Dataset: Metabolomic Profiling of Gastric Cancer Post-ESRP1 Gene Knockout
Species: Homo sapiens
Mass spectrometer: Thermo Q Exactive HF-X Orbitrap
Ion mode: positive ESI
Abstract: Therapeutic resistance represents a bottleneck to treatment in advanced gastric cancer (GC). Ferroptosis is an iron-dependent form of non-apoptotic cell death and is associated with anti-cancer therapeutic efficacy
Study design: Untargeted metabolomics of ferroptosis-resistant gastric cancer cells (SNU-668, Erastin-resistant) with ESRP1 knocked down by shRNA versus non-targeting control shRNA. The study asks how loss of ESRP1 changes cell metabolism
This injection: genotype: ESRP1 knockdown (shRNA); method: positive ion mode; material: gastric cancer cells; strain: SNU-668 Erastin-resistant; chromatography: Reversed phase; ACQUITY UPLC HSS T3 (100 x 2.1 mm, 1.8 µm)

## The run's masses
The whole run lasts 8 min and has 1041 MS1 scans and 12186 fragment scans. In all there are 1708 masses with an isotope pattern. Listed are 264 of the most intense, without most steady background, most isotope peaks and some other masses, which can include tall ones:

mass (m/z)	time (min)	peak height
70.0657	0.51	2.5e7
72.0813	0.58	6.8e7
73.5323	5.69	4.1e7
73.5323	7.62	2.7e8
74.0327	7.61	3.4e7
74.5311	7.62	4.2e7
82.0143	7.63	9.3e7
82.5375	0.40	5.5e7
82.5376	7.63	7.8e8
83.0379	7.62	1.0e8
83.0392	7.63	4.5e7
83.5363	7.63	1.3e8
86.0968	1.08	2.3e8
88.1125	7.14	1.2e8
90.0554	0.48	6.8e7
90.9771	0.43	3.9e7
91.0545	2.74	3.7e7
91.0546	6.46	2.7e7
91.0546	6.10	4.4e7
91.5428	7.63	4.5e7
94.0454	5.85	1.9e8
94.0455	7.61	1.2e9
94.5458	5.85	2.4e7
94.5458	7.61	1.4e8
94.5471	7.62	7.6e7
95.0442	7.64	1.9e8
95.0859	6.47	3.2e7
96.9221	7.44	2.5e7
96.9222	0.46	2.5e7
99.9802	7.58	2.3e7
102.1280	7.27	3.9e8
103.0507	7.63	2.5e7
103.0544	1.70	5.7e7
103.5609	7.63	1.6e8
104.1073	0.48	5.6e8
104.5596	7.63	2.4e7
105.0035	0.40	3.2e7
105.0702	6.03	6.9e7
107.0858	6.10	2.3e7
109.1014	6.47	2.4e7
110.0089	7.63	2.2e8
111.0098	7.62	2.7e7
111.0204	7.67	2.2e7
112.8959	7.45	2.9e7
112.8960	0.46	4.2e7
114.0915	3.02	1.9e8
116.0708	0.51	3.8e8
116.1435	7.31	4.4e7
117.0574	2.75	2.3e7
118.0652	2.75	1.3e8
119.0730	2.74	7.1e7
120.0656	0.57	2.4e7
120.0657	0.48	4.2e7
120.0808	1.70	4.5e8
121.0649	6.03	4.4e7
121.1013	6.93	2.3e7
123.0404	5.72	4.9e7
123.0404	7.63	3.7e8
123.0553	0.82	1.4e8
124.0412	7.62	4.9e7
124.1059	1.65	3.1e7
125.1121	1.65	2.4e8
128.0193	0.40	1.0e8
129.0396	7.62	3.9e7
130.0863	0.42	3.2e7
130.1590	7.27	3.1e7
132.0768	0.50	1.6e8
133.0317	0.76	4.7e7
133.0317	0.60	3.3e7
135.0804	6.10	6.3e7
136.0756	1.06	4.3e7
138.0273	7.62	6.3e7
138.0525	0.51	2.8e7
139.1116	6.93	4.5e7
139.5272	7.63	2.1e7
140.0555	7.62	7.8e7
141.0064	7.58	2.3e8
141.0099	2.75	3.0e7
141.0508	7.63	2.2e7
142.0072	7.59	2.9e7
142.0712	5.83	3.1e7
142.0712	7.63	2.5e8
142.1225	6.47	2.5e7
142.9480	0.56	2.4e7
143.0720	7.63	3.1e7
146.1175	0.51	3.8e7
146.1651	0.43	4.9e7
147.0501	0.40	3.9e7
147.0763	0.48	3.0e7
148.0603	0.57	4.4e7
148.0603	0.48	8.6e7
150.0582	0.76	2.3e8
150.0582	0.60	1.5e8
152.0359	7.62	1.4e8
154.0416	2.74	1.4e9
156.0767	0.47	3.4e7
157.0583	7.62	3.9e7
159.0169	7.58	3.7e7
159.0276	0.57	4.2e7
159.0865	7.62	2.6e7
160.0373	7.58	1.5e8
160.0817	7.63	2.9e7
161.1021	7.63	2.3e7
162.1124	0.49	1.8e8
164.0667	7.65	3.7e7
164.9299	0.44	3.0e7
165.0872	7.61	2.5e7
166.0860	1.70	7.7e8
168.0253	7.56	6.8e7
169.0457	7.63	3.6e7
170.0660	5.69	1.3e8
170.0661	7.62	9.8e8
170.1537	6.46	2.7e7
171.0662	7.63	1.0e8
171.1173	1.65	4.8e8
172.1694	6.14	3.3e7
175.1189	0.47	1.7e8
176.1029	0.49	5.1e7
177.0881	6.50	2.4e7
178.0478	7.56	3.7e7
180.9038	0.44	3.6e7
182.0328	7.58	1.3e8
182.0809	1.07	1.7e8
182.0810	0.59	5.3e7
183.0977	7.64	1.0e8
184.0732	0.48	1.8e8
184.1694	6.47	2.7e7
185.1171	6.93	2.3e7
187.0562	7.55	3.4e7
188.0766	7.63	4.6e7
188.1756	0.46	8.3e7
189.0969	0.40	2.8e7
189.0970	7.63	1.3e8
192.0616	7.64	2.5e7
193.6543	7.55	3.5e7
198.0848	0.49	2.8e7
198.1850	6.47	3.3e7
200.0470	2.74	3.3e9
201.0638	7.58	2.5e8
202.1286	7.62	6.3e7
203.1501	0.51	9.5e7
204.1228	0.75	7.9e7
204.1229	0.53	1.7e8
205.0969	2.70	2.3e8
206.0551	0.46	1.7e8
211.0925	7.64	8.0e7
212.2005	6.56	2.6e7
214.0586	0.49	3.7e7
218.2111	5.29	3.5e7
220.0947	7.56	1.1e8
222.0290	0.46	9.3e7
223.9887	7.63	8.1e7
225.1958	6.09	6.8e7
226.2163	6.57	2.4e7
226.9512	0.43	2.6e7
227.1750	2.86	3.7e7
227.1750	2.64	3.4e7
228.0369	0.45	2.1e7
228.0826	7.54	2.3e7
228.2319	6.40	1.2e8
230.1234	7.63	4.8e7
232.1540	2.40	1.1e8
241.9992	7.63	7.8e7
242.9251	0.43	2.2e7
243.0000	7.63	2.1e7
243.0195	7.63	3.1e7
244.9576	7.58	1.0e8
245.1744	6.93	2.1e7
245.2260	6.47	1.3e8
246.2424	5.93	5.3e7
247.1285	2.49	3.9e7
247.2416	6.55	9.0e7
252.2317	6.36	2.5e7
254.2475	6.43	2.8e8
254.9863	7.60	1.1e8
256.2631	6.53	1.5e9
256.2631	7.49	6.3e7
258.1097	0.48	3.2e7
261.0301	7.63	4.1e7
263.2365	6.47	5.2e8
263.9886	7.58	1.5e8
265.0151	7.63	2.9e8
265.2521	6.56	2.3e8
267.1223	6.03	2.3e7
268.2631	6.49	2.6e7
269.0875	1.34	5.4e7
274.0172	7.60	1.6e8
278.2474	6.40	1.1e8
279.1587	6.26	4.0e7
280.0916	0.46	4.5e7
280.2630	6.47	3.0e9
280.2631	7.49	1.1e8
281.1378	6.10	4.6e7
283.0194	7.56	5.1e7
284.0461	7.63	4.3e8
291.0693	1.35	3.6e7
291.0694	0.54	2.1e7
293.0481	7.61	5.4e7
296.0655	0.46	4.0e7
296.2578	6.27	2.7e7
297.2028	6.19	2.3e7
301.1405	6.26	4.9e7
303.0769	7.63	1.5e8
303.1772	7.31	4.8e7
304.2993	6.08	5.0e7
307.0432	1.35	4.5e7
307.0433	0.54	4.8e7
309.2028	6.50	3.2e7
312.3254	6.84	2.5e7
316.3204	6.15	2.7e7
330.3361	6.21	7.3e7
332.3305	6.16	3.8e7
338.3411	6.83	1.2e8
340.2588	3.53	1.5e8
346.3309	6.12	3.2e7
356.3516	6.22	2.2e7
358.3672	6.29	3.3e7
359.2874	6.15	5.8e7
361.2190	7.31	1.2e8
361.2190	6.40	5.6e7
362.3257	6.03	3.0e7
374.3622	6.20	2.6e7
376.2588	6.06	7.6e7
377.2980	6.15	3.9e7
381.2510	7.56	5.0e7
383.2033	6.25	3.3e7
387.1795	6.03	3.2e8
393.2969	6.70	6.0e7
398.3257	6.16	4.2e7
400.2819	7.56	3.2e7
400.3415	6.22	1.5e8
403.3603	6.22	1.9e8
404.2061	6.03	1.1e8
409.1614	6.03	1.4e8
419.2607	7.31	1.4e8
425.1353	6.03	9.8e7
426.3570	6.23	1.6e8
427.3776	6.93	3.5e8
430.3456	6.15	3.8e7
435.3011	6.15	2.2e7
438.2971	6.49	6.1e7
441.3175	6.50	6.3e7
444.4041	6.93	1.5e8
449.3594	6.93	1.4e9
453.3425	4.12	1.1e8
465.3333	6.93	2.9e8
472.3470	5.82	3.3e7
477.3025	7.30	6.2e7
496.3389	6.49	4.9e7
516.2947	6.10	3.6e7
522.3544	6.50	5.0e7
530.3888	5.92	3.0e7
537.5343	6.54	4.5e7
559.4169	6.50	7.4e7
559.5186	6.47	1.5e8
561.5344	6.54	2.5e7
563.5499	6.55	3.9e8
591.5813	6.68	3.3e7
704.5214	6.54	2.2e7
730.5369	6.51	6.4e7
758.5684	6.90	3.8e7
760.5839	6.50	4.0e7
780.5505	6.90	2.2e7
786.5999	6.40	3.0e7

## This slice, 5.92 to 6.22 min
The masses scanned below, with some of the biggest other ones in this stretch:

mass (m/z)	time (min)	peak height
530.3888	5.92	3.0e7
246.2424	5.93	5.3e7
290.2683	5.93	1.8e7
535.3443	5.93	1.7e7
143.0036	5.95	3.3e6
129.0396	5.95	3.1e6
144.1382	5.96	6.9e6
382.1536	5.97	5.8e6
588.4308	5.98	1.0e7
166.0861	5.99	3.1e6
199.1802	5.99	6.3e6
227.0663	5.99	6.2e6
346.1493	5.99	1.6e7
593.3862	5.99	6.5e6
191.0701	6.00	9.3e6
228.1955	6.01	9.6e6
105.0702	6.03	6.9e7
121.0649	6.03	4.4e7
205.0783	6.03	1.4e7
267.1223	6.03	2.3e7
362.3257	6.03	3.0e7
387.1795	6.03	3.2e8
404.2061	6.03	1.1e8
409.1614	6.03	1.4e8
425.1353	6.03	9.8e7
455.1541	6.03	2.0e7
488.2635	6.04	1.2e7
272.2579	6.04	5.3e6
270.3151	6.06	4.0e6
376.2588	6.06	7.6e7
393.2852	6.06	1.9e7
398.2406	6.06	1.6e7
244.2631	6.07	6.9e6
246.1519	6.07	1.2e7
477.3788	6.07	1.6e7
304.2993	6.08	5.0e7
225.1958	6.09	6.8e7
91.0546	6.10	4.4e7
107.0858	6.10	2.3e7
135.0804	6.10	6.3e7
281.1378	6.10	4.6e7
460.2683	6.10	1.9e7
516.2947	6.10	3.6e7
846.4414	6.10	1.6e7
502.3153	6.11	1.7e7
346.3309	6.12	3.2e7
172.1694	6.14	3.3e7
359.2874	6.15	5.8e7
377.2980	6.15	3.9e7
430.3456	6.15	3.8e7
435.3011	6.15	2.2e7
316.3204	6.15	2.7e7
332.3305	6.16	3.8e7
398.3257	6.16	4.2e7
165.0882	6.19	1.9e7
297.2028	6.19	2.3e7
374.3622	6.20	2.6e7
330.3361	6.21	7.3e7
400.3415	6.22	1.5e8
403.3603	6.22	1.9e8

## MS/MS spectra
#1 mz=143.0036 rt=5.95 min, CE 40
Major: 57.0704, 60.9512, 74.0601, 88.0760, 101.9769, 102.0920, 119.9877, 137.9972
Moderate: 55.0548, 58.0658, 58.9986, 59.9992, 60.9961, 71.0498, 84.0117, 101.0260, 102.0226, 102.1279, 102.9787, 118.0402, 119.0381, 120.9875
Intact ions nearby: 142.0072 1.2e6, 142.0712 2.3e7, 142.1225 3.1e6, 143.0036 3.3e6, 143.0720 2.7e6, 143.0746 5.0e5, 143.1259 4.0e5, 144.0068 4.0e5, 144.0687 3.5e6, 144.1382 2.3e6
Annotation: No confident formula. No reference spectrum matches. The spectrum may be mixed.

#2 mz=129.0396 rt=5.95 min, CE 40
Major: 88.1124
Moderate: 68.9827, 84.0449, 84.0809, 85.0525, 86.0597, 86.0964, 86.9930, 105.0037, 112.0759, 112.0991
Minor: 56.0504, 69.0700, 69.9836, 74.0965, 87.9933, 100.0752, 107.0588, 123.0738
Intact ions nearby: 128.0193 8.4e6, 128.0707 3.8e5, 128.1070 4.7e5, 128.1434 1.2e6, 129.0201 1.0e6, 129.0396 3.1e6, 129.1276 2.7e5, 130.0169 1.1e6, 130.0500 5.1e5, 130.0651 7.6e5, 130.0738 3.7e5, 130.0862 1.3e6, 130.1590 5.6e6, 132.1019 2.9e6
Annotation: Reads as magnesium adduct ion (MgC4H9O3+). A better scan would help confirm this.

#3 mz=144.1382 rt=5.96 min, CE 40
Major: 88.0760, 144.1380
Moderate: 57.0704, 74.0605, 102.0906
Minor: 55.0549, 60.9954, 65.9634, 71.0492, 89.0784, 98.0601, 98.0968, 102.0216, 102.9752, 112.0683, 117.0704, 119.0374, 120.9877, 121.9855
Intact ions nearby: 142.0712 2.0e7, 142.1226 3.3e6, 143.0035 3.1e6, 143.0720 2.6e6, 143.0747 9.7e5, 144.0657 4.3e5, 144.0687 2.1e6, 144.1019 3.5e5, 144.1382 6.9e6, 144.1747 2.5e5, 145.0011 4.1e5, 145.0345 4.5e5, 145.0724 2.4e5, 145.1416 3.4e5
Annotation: C8H18NO+; most likely C8H17NO as [M+H]+. No structure assigned.
Peak formulas, by exact mass:
- 55.0549: C4H7+ (C4H11NO lost)
- 57.0704: C4H9+ (C4H9NO lost)
- 71.0492: C4H7O+ (C4H11N lost)
- 74.0605: C3H8NO+ (C5H10 lost)
- 88.0760: C4H10NO+ (C4H8 lost)
- 98.0968: C6H12N+ (C2H6O lost)
- 102.0906: C5H12NO+ (C3H6 lost)
- 144.1380: C8H18NO+ precursor
Possible structures for C8H17NO [M+H]+ (probability):
- 45% Octanamide, CCCCCCCC(N)=O
- 55% something else

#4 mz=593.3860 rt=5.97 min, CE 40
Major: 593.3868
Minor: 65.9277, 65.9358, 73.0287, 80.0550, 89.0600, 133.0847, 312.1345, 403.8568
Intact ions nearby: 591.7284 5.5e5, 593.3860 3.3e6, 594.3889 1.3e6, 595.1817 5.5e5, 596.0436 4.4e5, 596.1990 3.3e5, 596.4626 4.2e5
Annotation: The ion is C28H58NaO11+. This ion alone may not settle the call.

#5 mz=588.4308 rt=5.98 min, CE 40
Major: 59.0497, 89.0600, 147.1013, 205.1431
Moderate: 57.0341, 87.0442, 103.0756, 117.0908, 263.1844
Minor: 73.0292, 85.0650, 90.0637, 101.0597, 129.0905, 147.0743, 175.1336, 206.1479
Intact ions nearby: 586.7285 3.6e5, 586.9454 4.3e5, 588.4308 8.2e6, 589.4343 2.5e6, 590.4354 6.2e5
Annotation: C28H62NO11+; most likely C28H58O11 as [M+NH4]+. No structure assigned. Class: Organooxygen compounds.
Peak formulas, by exact mass:
- 57.0341: C3H5O+
- 59.0497: C3H7O+
- 87.0442: C4H7O2+
- 89.0600: C4H9O2+
- 103.0756: C5H11O2+
- 117.0908: C6H13O2+
- 147.1013: C7H15O3+
- 205.1431: C10H21O4+
Possible structures for C28H58O11 [M+NH4]+ (probability):
- 19% CC(CO)OCC(C)OCC(C)OCC(C)OCC(C)OCC(C)OCC(C)OCC(C)OCCOCCO (in silico)
- 3% CC(O)COC(C)COC(C)COC(C)COC(C)COC(C)COC(C)COC(C)COCCOCCO (in silico)
- 78% something else

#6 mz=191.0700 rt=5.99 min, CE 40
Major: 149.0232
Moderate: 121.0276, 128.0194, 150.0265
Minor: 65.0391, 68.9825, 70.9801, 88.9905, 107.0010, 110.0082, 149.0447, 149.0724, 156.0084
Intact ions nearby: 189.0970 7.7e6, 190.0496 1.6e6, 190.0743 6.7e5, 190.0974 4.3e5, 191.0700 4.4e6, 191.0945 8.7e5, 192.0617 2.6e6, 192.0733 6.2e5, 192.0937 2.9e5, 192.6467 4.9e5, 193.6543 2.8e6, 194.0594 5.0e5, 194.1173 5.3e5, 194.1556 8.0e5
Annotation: Tentative composition C11H11O3+.
Peak formulas, by exact mass:
- 121.0276: C7H5O2+ (C4H6O lost)
- 149.0232: C8H5O3+ (C3H6 lost)

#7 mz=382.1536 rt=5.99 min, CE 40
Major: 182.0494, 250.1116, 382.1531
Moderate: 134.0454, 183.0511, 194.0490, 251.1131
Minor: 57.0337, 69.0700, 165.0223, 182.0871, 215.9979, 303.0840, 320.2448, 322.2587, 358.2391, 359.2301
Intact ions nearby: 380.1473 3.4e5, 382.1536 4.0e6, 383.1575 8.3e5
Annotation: Likely CSc1nc(NCC=C(C)C)c2ncn(C3OC(CO)C(O)C3O)c2n1 (C16H23N5O4S, [M+H]+). Class: Purine nucleosides.
Peak formulas, by exact mass:
- 69.0700: C5H9+ from *CC=C(C)C
- 382.1531: C16H24N5O4S+ precursor
Possible structures for C16H23N5O4S [M+H]+ (probability):
- 77% CSc1nc(NCC=C(C)C)c2ncn(C3OC(CO)C(O)C3O)c2n1
- 23% something else

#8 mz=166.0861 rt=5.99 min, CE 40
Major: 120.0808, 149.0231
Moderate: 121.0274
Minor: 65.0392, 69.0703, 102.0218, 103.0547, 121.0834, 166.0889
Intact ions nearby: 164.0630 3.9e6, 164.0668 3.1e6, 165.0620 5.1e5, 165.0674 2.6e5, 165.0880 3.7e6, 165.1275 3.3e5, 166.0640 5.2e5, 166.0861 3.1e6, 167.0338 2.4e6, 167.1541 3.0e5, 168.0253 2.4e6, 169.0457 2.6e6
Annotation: The ion is C9H12NO2+. Some main peaks are unassigned, so the spectrum may be mixed.

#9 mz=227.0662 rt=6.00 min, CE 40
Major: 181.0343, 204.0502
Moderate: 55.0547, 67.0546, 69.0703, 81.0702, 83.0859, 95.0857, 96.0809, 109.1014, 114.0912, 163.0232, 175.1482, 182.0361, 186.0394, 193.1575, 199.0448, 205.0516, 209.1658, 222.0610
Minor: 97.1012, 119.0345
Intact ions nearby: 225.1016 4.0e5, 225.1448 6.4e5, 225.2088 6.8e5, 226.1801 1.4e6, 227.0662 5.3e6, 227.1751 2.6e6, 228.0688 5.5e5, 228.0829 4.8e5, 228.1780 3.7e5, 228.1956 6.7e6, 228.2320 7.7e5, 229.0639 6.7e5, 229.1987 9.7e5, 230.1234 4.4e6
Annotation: Fragments with one fitting formula: 96.0809 C6H10N+, 81.0702 C6H9+, 69.0703 C5H9+, 67.0546 C5H7+, 55.0547 C4H7+. No confident formula. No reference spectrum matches.

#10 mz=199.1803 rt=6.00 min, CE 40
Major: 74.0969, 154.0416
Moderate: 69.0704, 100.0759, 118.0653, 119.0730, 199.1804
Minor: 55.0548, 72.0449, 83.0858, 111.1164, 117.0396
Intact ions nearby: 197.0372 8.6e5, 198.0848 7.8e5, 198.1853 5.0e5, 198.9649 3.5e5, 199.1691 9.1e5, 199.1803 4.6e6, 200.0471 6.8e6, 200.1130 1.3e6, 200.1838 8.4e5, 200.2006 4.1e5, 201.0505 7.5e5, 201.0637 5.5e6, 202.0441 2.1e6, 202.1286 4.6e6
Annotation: C11H23N2O+; most likely C11H22N2O as [M+H]+. No structure assigned. Some main peaks are unassigned, so the spectrum may be mixed.

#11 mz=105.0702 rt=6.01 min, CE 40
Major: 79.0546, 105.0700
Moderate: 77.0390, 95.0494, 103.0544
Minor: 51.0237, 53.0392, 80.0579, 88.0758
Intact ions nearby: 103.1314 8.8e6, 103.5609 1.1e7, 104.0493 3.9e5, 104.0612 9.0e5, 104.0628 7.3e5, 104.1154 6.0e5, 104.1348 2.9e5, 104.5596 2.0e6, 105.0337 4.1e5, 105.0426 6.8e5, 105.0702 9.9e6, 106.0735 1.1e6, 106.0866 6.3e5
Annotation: The ion is C8H9+.
Peak formulas, by exact mass:
- 53.0392: C4H5+ (C4H4 lost)
- 77.0390: C6H5+ (C2H4 lost)
- 79.0546: C6H7+ (C2H2 lost)
- 105.0700: C8H9+ precursor

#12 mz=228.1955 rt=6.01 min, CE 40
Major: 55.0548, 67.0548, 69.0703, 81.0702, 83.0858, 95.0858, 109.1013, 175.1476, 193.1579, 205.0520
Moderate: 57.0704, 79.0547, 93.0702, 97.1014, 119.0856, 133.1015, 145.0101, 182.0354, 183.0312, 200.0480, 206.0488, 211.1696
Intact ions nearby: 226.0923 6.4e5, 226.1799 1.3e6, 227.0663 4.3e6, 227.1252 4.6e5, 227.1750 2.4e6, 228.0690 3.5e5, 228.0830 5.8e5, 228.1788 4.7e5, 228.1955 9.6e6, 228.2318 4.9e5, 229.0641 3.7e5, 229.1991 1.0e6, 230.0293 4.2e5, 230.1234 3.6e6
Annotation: The ion is C13H26NO2+.
Peak formulas, by exact mass:
- 55.0548: C4H7+
- 57.0704: C4H9+
- 67.0548: C5H7+
- 69.0703: C5H9+
- 79.0547: C6H7+
- 81.0702: C6H9+
- 83.0858: C6H11+
- 93.0702: C7H9+
- 95.0858: C7H11+
- 97.1014: C7H13+
- 109.1013: C8H13+
- 119.0856: C9H11+
- 133.1015: C10H13+
- 175.1476: C13H19+ (2 H2O + NH3 lost)
- 211.1696: C13H23O2+ (NH3 lost)

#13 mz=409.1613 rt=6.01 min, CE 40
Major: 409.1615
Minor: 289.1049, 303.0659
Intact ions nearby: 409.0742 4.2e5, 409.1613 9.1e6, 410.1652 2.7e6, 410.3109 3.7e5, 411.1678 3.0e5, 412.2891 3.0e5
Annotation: Tentative composition C22H26NaO6+.
Peak formulas, by exact mass:
- 289.1049: C14H18NaO5+
- 409.1615: C22H26NaO6+ precursor

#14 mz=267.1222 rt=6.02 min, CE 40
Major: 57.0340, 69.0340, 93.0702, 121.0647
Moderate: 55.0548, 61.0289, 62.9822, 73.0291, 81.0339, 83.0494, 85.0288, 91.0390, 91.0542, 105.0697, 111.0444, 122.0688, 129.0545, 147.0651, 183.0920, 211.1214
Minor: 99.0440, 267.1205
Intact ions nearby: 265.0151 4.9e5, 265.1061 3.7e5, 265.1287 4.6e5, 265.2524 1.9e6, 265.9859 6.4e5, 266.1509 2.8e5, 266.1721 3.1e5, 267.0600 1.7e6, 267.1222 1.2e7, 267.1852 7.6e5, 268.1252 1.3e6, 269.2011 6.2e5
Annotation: The ion is C14H19O5+.
Peak formulas, by exact mass:
- 55.0548: C4H7+
- 57.0340: C3H5O+
- 61.0289: C2H5O2+
- 69.0340: C4H5O+
- 73.0291: C3H5O2+
- 81.0339: C5H5O+
- 83.0494: C5H7O+
- 85.0288: C4H5O2+
- 91.0390: C3H7O3+
- 91.0542: C7H7+
- 93.0702: C7H9+
- 99.0440: C5H7O2+
- 105.0697: C8H9+
- 111.0444: C6H7O2+
- 121.0647: C8H9O+
- 129.0545: C6H9O3+
- 147.0651: C6H11O4+
- 267.1205: C14H19O5+ precursor
Possible structures for C14H20O6 [M+H-H2O]+ (probability):
- 6% Cc1ccc(C2OC(CO)C(O)C(C(O)CO)O2)cc1
- 6% Cc1ccc(C2OCC(O)C(C(O)C(O)CO)O2)cc1
- 88% something else

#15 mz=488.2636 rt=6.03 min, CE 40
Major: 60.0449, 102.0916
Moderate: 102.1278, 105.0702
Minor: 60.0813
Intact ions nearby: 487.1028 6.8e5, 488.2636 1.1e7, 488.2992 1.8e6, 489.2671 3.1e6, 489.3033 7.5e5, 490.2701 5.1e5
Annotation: The ion is best explained as C27H38NO7+.
Peak formulas, by exact mass:
- 60.0449: C2H6NO+
- 102.0916: C5H12NO+
- 102.1278: C6H16N+
- 105.0702: C8H9+

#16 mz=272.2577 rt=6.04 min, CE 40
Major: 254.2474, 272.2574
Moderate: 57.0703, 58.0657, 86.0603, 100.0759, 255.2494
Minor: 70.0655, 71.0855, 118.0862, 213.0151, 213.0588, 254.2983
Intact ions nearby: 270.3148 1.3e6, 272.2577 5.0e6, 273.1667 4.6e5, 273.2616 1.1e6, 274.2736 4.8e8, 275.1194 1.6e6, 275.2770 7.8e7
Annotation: C16H34NO2+; most likely C16H33NO2 as [M+H]+. No structure assigned.
Peak formulas, by exact mass:
- 57.0703: C4H9+
- 58.0657: C3H8N+
- 86.0603: C4H8NO+
- 100.0759: C5H10NO+
- 118.0862: C5H12NO2+
- 254.2474: C16H32NO+ (H2O lost)
- 272.2574: C16H34NO2+ precursor
Possible structures for C16H33NO2 [M+H]+ (probability):
- 11% CCCCCCCCCCCCN1CCOC(O)C1 (in silico)
- 89% something else

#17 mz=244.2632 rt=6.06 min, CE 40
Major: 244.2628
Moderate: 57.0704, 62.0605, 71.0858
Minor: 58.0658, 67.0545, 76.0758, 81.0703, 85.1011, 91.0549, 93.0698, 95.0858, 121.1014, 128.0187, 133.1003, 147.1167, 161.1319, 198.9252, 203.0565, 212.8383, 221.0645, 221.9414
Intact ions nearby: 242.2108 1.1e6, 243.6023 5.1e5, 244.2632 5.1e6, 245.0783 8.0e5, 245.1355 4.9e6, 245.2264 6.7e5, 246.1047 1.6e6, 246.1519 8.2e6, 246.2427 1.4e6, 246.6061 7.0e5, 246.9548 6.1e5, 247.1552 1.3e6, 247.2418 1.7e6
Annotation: The ion is C15H34NO+.
Peak formulas, by exact mass:
- 57.0704: C4H9+
- 58.0658: C3H8N+
- 62.0605: C2H8NO+
- 67.0545: C5H7+
- 71.0858: C5H11+
- 76.0758: C3H10NO+
- 81.0703: C6H9+
- 85.1011: C6H13+
- 95.0858: C7H11+
- 244.2628: C15H34NO+ precursor

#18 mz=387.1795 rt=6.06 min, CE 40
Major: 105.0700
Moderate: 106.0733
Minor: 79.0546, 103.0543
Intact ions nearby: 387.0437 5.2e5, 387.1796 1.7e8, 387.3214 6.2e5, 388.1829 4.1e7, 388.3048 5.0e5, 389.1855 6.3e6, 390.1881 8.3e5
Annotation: Appears at about the same time as scan 13, and together they fit one molecule, C22H26O6, as [M+Na]+ there and [M+H]+ here. [M+H]+ of C22H26O6; best candidate, uncertain: Cc1ccc(C2OC3COC(c4ccc(C)cc4)OC3C(C(O)CO)O2)cc1.
Peak formulas, by exact mass:
- 105.0700: C8H9+
Possible structures for C22H26O6 [M+H]+ (probability):
- 59% Cc1ccc(C2OC3COC(c4ccc(C)cc4)OC3C(C(O)CO)O2)cc1
- 41% something else

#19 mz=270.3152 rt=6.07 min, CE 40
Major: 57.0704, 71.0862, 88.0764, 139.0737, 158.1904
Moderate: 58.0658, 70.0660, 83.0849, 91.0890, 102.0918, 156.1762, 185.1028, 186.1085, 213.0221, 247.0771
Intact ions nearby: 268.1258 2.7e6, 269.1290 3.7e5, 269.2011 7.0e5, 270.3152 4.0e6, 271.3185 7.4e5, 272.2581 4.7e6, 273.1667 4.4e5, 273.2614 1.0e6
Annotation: Fragments with one fitting formula: 158.1904 C10H24N+, 71.0862 C5H11+, 58.0658 C3H8N+, 57.0704 C4H9+. No confident formula. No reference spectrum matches.

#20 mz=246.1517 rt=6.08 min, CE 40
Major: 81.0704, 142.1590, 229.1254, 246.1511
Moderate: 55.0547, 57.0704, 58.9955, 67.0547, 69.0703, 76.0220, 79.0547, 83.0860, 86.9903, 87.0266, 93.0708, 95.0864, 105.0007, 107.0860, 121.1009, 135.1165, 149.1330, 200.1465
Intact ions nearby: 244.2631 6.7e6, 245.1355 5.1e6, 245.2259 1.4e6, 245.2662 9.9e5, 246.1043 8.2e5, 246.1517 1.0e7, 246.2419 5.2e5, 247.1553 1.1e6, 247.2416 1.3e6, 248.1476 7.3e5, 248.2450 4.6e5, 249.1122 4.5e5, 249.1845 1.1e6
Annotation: [M+H]+ of C12H23NO2S; best candidate, uncertain: 2-octyl-1,3-thiazolidine-4-carboxylic acid, CCCCCCCCC1NC(C(=O)O)CS1. Class: Carboxylic acids and derivatives.
Peak formulas, by exact mass:
- 55.0547: C4H7+
- 57.0704: C4H9+
- 58.9955: C2H3S+
- 67.0547: C5H7+
- 69.0703: C5H9+
- 76.0220: C2H6NS+
- 79.0547: C6H7+
- 81.0704: C6H9+
- 83.0860: C6H11+
- 86.9903: C3H3OS+
- 87.0266: C4H7S+
- 93.0708: C7H9+
- 95.0864: C7H11+
- 105.0007: C3H5O2S+
- 107.0860: C8H11+
- 121.1009: C9H13+
- 135.1165: C10H15+
- 142.1590: C9H20N+
- 149.1330: C11H17+
- 200.1465: C11H22NS+ (CH2O2 lost)
- 229.1254: C12H21O2S+ (NH3 lost)
- 246.1511: C12H24NO2S+ precursor
Possible structures for C12H23NO2S [M+H]+ (probability):
- 68% 2-octyl-1,3-thiazolidine-4-carboxylic acid, CCCCCCCCC1NC(C(=O)O)CS1
- 32% something else

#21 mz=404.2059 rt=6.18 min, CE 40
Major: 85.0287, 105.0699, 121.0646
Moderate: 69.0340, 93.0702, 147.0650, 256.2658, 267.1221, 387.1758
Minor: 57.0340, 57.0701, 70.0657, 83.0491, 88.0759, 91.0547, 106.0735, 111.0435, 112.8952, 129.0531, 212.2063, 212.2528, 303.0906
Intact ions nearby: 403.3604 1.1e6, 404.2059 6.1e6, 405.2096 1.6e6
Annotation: Comes out with scan 18, and together they fit one molecule, C22H26O6, as [M+H]+ there and [M+NH4]+ here. That would make the ion C22H30NO6+.
Peak formulas, by exact mass:
- 69.0340: C4H5O+
- 83.0491: C5H7O+
- 85.0287: C4H5O2+
- 93.0702: C7H9+
- 105.0699: C8H9+
- 121.0646: C8H9O+
- 147.0650: C6H11O4+
- 267.1221: C14H19O5+
Possible structures for C22H26O6 [M+NH4]+ (probability):
- 47% Cc1ccc(C2OC3COC(c4ccc(C)cc4)OC3C(C(O)CO)O2)cc1
- 9% Cc1ccc(C2OCC(C(O)C(O)C3COC(c4ccc(C)cc4)O3)O2)cc1
- 4% Cc1ccccc1C1OC2COC(c3ccccc3C)OC2C(C(O)CO)O1
- 3% Cc1ccc(C2OCC(C3OC(c4ccc(C)cc4)OC3C(O)CO)O2)cc1
- 37% something else

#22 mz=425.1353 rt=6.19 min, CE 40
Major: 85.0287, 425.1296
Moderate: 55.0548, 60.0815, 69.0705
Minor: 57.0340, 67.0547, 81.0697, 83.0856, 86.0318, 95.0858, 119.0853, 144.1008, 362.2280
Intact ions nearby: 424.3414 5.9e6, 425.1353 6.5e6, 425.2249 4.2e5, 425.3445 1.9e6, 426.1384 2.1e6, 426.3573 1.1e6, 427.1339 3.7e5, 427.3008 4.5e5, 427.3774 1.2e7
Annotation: Appears at about the same time as scan 18, and together they fit one molecule, C22H26O6, as [M+H]+ there and [M+K]+ here. So this ion is probably C22H26KO6+.
Peak formulas, by exact mass:
- 55.0548: C4H7+
- 57.0340: C3H5O+
- 69.0705: C5H9+
- 85.0287: C4H5O2+

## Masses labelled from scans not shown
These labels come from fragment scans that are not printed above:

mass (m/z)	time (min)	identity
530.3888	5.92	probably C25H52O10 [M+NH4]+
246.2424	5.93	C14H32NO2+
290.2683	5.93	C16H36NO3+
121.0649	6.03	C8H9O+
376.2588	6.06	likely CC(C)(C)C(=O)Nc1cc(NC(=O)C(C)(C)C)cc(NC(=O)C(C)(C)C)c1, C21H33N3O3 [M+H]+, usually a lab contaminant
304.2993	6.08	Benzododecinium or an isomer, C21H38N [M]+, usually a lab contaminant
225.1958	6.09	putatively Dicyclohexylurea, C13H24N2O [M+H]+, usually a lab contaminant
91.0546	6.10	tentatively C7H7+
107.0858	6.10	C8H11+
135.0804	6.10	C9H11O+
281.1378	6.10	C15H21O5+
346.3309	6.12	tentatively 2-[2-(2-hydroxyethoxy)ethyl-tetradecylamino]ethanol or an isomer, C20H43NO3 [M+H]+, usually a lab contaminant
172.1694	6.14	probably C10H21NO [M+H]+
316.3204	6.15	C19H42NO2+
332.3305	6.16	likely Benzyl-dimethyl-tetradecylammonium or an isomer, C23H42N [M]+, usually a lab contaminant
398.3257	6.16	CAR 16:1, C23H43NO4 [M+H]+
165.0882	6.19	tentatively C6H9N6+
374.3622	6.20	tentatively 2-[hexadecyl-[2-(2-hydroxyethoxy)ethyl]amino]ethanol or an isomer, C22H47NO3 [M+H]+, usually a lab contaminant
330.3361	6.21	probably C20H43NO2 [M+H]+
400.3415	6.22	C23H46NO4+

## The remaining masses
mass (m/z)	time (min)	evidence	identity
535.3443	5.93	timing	probably [M+Na]+ of the molecule that gives 530.3888 (C25H52O10)
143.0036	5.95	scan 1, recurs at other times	not assigned (perhaps background, or a peak's tail)
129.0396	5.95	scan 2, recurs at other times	probably a magnesium adduct ion (perhaps background, or a peak's tail)
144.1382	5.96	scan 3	probably C8H17NO [M+H]+
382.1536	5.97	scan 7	likely CSc1nc(NCC=C(C)C)c2ncn(C3OC(CO)C(O)C3O)c2n1, C16H23N5O4S [M+H]+
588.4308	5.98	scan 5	probably C28H58O11 [M+NH4]+
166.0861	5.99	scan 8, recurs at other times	probably C9H12NO2+ (the spectrum may be mixed) (perhaps background, or a peak's tail)
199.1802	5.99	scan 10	probably C11H22N2O [M+H]+ (the spectrum may be mixed)
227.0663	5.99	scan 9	not assigned
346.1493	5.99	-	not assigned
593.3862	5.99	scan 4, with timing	probably [M+Na]+ of the molecule that gives 588.4308 (C28H58O11)
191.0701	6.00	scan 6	tentatively C11H11O3+
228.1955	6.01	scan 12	C13H26NO2+
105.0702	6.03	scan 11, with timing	C8H9+, probably an in-source fragment of the molecule that gives 387.1795 (C22H26O6)
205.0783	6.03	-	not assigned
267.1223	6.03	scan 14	C14H19O5+
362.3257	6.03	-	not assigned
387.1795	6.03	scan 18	tentatively Cc1ccc(C2OC3COC(c4ccc(C)cc4)OC3C(C(O)CO)O2)cc1, C22H26O6 [M+H]+
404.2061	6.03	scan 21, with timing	probably [M+NH4]+ of the molecule that gives 387.1795 (C22H26O6)
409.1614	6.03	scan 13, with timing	probably [M+Na]+ of the molecule that gives 387.1795 (C22H26O6)
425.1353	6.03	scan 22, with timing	probably [M+K]+ of the molecule that gives 387.1795 (C22H26O6)
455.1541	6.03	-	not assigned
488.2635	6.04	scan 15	C27H38NO7+
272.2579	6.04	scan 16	probably C16H33NO2 [M+H]+
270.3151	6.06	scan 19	not assigned
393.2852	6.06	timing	probably [M+NH4]+ of the molecule that gives 376.2588 (C21H33N3O3), usually a lab contaminant
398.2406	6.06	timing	probably [M+Na]+ of the molecule that gives 376.2588 (C21H33N3O3), usually a lab contaminant
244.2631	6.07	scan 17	C15H34NO+
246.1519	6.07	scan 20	tentatively 2-octyl-1,3-thiazolidine-4-carboxylic acid, C12H23NO2S [M+H]+
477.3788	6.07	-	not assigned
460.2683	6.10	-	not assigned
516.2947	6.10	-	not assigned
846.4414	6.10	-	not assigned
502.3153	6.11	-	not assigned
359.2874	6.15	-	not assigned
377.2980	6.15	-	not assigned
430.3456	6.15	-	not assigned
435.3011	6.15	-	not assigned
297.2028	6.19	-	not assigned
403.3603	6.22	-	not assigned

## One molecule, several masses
- At 5.92 min, 2 masses probably come from one molecule, C25H52O10: 530.3888 [M+NH4]+ and 535.3443 [M+Na]+.
- At 5.98 min, 2 masses probably come from one molecule, C28H58O11: 588.4308 [M+NH4]+ and 593.3862 [M+Na]+.
- At 6.03 min, 5 masses probably come from one molecule, tentatively Cc1ccc(C2OC3COC(c4ccc(C)cc4)OC3C(C(O)CO)O2)cc1 (C22H26O6): 387.1795 [M+H]+, 409.1614 [M+Na]+, 404.2061 [M+NH4]+, 425.1353 [M+K]+ and 105.0702 fragment.
- At 6.06 min, 3 masses probably come from one molecule, likely CC(C)(C)C(=O)Nc1cc(NC(=O)C(C)(C)C)cc(NC(=O)C(C)(C)C)c1 (C21H33N3O3), usually a lab contaminant: 376.2588 [M+H]+, 398.2406 [M+Na]+ and 393.2852 [M+NH4]+.